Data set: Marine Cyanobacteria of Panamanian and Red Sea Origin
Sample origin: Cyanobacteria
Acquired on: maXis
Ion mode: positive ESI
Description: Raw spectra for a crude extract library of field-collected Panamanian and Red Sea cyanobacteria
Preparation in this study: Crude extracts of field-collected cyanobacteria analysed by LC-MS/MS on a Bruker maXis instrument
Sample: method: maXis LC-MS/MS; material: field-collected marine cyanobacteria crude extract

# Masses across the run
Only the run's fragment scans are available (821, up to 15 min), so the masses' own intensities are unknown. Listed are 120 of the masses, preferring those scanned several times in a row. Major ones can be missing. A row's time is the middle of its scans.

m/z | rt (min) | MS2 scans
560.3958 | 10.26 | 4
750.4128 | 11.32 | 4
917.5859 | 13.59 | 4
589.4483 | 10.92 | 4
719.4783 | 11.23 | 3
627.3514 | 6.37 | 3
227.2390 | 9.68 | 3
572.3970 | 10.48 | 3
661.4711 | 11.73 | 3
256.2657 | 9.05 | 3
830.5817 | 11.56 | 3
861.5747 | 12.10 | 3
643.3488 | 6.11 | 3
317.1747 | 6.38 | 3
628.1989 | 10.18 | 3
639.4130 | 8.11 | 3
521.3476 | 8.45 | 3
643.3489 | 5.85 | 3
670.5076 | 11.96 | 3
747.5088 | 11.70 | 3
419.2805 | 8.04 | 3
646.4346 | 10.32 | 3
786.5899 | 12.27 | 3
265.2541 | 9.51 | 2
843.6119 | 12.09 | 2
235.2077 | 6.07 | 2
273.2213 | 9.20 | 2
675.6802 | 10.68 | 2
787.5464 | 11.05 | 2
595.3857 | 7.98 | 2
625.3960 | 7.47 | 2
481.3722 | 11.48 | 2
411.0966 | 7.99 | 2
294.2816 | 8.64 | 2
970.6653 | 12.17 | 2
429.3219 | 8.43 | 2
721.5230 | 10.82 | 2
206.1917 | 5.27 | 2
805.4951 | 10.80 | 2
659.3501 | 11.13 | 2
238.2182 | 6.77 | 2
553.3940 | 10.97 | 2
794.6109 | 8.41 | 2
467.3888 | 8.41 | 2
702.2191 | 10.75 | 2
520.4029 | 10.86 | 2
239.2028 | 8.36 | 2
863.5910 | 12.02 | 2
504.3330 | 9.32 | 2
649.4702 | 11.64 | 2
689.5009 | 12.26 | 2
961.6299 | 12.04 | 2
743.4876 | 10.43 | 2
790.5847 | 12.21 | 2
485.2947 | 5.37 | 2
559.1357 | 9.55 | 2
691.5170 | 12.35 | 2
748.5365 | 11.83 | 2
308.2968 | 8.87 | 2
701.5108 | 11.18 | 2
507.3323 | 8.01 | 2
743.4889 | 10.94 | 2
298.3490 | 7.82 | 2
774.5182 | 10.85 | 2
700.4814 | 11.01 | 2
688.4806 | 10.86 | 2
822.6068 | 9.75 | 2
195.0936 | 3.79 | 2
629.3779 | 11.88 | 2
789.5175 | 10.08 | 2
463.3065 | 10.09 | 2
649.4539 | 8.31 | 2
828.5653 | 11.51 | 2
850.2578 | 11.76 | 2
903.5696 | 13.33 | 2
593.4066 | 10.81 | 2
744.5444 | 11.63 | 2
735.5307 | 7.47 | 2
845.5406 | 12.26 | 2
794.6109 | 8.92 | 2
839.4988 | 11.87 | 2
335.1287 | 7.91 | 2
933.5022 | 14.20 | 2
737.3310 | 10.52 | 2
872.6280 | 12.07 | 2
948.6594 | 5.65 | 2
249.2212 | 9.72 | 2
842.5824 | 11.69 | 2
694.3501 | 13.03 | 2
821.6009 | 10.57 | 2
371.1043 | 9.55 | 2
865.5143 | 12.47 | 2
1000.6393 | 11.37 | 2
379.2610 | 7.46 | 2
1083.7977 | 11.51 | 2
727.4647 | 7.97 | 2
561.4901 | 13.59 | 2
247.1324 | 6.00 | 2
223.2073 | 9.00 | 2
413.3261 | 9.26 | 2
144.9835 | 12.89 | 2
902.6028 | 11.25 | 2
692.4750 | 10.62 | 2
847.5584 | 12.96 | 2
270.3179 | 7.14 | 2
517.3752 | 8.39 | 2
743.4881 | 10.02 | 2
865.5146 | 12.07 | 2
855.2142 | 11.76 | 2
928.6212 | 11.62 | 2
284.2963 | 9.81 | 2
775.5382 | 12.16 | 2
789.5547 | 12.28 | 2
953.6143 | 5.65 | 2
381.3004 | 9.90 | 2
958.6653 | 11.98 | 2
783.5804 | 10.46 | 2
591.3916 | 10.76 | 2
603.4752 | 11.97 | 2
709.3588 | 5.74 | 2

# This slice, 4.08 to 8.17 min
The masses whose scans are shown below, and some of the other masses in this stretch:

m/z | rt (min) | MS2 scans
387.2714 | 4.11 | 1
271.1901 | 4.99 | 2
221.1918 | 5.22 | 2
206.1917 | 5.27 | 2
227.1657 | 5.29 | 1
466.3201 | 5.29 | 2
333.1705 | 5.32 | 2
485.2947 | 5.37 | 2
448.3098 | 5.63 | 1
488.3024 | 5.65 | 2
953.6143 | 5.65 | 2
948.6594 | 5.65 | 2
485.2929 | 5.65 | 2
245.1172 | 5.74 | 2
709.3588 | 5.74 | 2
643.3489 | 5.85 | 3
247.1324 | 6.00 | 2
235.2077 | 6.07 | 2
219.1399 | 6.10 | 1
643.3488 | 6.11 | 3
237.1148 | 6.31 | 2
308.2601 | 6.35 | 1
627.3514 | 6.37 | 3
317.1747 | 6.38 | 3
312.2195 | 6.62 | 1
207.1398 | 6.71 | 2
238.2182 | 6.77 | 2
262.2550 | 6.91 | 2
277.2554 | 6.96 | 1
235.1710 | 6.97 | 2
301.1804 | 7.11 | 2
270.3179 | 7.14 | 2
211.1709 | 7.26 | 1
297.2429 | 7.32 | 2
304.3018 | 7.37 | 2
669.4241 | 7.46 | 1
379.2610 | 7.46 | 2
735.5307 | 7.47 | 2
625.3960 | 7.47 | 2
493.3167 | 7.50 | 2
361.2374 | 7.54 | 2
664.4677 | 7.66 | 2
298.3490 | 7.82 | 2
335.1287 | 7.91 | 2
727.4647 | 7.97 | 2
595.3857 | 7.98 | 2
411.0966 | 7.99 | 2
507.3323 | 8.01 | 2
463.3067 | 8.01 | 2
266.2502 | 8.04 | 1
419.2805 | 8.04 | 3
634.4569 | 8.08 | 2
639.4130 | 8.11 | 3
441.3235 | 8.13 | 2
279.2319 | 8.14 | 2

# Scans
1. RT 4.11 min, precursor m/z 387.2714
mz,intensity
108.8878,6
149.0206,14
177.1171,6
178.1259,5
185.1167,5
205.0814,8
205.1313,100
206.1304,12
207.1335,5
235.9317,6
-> Composition C20H36N4NaO2+; not identified further.

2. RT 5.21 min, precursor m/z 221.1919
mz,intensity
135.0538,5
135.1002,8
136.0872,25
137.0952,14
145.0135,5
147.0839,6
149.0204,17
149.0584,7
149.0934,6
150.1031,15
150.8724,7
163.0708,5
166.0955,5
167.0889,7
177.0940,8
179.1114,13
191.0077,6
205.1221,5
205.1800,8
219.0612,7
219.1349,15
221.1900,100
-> Tentative composition C15H25O+. This scan alone may not settle the call.

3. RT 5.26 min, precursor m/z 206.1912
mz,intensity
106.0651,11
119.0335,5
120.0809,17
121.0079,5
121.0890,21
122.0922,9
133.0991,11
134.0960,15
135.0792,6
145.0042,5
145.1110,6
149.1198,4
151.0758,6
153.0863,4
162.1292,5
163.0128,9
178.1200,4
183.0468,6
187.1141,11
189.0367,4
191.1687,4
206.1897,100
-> Tentative composition C14H24N+.

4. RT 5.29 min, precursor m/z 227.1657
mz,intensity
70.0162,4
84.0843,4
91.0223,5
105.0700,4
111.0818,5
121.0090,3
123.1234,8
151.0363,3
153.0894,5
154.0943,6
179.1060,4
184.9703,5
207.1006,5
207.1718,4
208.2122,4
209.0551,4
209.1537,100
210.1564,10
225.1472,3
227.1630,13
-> C13H23O3+; most likely C13H22O3 as [M+H]+. No structure assigned. This scan alone may not settle the call.
Peak assignments:
  227.1630: C13H23O3+ precursor
  209.1537: C13H21O2+ (loss of H2O)
  153.0894: C9H13O2+ (loss of C4H10O)
  111.0818: C7H11O+

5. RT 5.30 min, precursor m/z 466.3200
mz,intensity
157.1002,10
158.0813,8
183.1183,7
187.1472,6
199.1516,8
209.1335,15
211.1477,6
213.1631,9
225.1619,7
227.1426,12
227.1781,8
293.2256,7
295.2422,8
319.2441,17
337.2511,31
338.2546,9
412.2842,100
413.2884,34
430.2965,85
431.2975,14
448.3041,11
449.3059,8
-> [M+H]+ of C26H43NO6, probably glycocholic acid, CC(CCC(=O)NCC(=O)O)C1CCC2C3C(O)CC4CC(O)CCC4(C)C3CC(O)C12C.
Chance of each structure for C26H43NO6 [M+H]+:
  glycocholic acid, CC(CCC(=O)NCC(=O)O)C1CCC2C3C(O)CC4CC(O)CCC4(C)C3CC(O)C12C, p=0.90
  not listed, p=0.10
Peak assignments:
  448.3041: C26H42NO5+ (loss of H2O)
  430.2965: C26H40NO4+ (loss of 2 H2O)
  412.2842: C26H38NO3+ (loss of 3 H2O)
  337.2511: C24H33O+
  319.2441: C24H31+
  227.1781: C17H23+
  227.1426: C16H19O+
  225.1619: C17H21+
  213.1631: C16H21+
  211.1477: C16H19+
  209.1335: C16H17+
  187.1472: C14H19+
  183.1183: C14H15+
  158.0813: C7H12NO3+ (*C(C)CCC(=O)NCC(=O)O)
  157.1002: C12H13+

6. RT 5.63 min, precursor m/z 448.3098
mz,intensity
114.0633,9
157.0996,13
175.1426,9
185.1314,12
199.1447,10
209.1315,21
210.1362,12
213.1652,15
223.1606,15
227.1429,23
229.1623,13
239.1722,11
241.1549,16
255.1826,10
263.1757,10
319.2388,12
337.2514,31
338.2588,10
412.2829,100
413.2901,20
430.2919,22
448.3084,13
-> Composition C26H42NO5+; not identified further.
Peak assignments:
  448.3084: C26H42NO5+ precursor
  430.2919: C26H40NO4+ (loss of H2O)
  412.2829: C26H38NO3+ (loss of 2 H2O)
  337.2514: C24H33O+
  319.2388: C24H31+
  227.1429: C16H19O+
  213.1652: C16H21+
  209.1315: C16H17+
  185.1314: C14H17+
  157.0996: C12H13+

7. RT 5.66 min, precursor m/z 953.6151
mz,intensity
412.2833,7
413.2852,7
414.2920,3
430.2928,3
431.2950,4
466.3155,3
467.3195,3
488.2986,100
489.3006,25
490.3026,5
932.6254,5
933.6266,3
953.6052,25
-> Composition C52H86N2NaO12+; not identified further.

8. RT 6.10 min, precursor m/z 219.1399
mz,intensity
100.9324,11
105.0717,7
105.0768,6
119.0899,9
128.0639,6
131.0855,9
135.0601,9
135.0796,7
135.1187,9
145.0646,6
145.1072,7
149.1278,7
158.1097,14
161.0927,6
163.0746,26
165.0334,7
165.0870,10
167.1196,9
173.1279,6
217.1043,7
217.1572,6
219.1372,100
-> Tentative composition C14H19O2+. This scan alone may not settle the call.

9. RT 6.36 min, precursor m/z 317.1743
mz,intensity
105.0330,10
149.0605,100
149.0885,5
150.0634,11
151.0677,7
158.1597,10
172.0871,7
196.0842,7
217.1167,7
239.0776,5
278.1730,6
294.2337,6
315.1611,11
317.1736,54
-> Tentative composition C17H26NaO4+.
Peak assignments:
  317.1736: C17H26NaO4+ precursor
  149.0605: C9H9O2+

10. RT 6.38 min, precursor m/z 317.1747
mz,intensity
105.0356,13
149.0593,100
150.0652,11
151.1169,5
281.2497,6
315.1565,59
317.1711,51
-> Tentative composition C17H26NaO4+.

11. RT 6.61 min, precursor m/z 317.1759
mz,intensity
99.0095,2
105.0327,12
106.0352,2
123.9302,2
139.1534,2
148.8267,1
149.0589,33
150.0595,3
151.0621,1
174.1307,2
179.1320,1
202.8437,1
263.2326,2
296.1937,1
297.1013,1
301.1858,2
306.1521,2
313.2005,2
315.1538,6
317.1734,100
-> Composition C17H26NaO4+; not identified further. This ion alone may not settle the call.
Peak assignments:
  317.1734: C17H26NaO4+ precursor
  99.0095: C4H3O3+

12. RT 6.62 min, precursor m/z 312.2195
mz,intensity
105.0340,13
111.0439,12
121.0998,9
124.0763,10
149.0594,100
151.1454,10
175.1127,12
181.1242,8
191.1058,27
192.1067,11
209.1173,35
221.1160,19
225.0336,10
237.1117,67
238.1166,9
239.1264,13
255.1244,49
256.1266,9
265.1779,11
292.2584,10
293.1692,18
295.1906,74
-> C17H30NO4+; most likely C17H26O4 as [M+NH4]+. No structure assigned.
Peak assignments:
  295.1906: C17H27O4+ (loss of NH3)
  265.1779: C16H25O3+ (loss of CH5NO)
  239.1264: C13H19O4+ (loss of C4H11N)
  209.1173: C12H17O3+
  181.1242: C11H17O2+
  149.0594: C9H9O2+
  121.0998: C9H13+
  111.0439: C6H7O2+
  105.0340: C7H5O+

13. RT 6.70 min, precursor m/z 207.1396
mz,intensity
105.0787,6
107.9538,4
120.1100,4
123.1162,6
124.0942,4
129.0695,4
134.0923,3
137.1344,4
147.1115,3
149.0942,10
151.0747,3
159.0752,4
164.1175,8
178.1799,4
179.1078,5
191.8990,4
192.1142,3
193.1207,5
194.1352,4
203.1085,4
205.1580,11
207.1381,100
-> Tentative composition C13H19O2+. This scan alone may not settle the call.

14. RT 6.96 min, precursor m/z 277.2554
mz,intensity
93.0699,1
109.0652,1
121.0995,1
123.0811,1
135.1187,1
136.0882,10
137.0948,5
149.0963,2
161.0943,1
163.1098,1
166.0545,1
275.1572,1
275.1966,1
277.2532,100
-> Tentative composition C19H33O+.
Peak assignments:
  277.2532: C19H33O+ precursor
  149.0963: C10H13O+
  137.0948: C9H13O+
  135.1187: C10H15+
  123.0811: C8H11O+
  121.0995: C9H13+
  109.0652: C7H9O+
  93.0699: C7H9+

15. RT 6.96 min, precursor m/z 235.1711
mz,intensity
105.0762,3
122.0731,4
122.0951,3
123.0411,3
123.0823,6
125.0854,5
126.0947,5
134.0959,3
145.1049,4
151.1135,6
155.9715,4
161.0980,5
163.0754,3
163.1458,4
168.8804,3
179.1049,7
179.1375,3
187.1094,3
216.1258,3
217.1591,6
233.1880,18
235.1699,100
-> Tentative composition C15H23O2+. This scan alone may not settle the call.

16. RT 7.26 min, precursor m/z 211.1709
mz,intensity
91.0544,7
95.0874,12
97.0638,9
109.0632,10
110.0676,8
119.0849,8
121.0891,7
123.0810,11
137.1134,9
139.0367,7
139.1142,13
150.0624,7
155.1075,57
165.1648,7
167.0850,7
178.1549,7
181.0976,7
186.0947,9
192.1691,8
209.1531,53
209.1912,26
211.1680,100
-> Tentative composition C13H23O2+.

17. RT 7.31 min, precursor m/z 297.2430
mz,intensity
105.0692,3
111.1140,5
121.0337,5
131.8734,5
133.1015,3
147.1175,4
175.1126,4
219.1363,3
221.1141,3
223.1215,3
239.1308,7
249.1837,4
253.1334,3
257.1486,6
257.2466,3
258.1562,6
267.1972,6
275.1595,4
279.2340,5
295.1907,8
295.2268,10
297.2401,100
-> Tentative composition C18H33O3+.

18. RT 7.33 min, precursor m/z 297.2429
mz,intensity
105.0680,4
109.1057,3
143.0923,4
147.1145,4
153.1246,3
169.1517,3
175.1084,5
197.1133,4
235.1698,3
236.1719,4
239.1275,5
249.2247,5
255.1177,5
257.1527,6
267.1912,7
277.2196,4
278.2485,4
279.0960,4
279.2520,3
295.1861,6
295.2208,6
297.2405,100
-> Tentative composition C18H33O3+. This scan alone may not settle the call.

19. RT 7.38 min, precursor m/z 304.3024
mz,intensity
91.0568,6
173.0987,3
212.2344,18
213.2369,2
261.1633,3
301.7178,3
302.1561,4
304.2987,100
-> Tentative composition C21H38N+.

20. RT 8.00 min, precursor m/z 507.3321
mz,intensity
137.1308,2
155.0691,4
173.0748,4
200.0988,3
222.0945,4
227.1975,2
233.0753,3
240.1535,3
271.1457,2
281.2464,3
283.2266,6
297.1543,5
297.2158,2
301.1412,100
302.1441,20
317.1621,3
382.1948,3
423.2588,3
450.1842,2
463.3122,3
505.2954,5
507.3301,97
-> Composition C29H47O7+; not identified further. This scan alone may not settle the call. Much of the strong signal is not assigned to this ion.

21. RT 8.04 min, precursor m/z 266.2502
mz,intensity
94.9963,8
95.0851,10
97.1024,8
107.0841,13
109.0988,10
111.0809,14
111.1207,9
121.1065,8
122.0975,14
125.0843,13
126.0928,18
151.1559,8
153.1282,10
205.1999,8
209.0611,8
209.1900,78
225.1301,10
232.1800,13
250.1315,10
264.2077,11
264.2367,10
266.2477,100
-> Tentative composition C17H32NO+.
Peak assignments:
  266.2477: C17H32NO+ precursor
  209.1900: C14H25O+ (loss of C3H7N)
  153.1282: C10H17O+
  126.0928: C7H12NO+
  122.0975: C8H12N+
  111.0809: C7H11O+
  107.0841: C8H11+
  97.1024: C7H13+
  95.0851: C7H11+

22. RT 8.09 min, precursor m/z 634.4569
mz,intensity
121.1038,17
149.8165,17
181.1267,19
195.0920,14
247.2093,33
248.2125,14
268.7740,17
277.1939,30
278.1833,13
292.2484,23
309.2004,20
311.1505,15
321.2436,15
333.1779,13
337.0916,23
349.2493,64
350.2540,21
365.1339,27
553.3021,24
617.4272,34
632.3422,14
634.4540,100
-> Tentative composition C33H64NO10+. This scan alone may not settle the call.

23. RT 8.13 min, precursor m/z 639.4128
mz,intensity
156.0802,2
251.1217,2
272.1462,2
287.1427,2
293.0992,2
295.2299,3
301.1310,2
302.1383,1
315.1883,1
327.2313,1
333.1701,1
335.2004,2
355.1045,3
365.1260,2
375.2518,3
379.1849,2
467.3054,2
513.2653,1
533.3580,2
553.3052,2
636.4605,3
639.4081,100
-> Tentative composition C33H60NaO10+. This ion alone may not settle the call.

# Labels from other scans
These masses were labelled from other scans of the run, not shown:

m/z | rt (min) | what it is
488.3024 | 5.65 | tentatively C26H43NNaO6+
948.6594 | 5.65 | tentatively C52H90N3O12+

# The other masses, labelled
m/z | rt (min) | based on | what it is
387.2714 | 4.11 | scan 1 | C20H36N4NaO2+
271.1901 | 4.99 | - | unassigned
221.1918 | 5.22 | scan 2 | tentatively C15H25O+
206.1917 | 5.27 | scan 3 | tentatively C14H24N+
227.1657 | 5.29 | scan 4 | probably C13H22O3 [M+H]+
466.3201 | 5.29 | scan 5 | likely glycocholic acid, C26H43NO6 [M+H]+
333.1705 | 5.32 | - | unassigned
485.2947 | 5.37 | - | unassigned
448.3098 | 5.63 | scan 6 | C26H42NO5+
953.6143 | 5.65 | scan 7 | C52H86N2NaO12+
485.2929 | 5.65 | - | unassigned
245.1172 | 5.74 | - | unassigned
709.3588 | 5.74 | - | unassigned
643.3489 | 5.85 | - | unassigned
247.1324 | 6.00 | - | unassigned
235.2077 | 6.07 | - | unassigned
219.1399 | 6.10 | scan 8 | tentatively C14H19O2+
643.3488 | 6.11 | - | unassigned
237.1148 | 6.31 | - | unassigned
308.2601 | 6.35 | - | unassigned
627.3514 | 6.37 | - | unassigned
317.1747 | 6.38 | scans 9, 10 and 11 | tentatively C17H26NaO4+
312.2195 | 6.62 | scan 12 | probably C17H26O4 [M+NH4]+
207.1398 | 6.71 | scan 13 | tentatively C13H19O2+
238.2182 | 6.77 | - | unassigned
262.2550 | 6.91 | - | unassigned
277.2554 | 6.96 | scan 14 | tentatively C19H33O+
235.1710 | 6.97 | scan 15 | tentatively C15H23O2+
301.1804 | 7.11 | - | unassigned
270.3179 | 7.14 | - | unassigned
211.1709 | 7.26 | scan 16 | tentatively C13H23O2+
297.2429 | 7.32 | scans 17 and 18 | tentatively C18H33O3+
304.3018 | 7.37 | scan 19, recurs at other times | tentatively C21H38N+ (perhaps background, or a peak's tail)
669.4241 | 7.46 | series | probably a PEG-type polymer or detergent, in a series with steps of C2H4O
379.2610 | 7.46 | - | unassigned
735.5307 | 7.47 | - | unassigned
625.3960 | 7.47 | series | probably a PEG-type polymer or detergent, in a series with steps of C2H4O
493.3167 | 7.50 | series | probably a PEG-type polymer or detergent, in a series with steps of C2H4O
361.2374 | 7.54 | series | probably a PEG-type polymer or detergent, in a series with steps of C2H4O
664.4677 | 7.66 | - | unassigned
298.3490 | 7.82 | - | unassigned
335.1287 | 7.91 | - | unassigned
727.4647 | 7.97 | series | probably a PEG-type polymer or detergent, in a series with steps of C2H4O
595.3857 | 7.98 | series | probably a PEG-type polymer or detergent, in a series with steps of C2H4O
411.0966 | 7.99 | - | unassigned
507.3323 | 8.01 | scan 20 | probably C29H47O7+ (the spectrum may be mixed), in a PEG-type series, so probably a contaminant
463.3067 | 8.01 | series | probably a PEG-type polymer or detergent, in a series with steps of C2H4O
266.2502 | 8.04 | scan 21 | tentatively C17H32NO+
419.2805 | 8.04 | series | probably a PEG-type polymer or detergent, in a series with steps of C2H4O
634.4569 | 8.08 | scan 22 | tentatively C33H64NO10+
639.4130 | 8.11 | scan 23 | tentatively C33H60NaO10+, in a PEG-type series, so probably a contaminant
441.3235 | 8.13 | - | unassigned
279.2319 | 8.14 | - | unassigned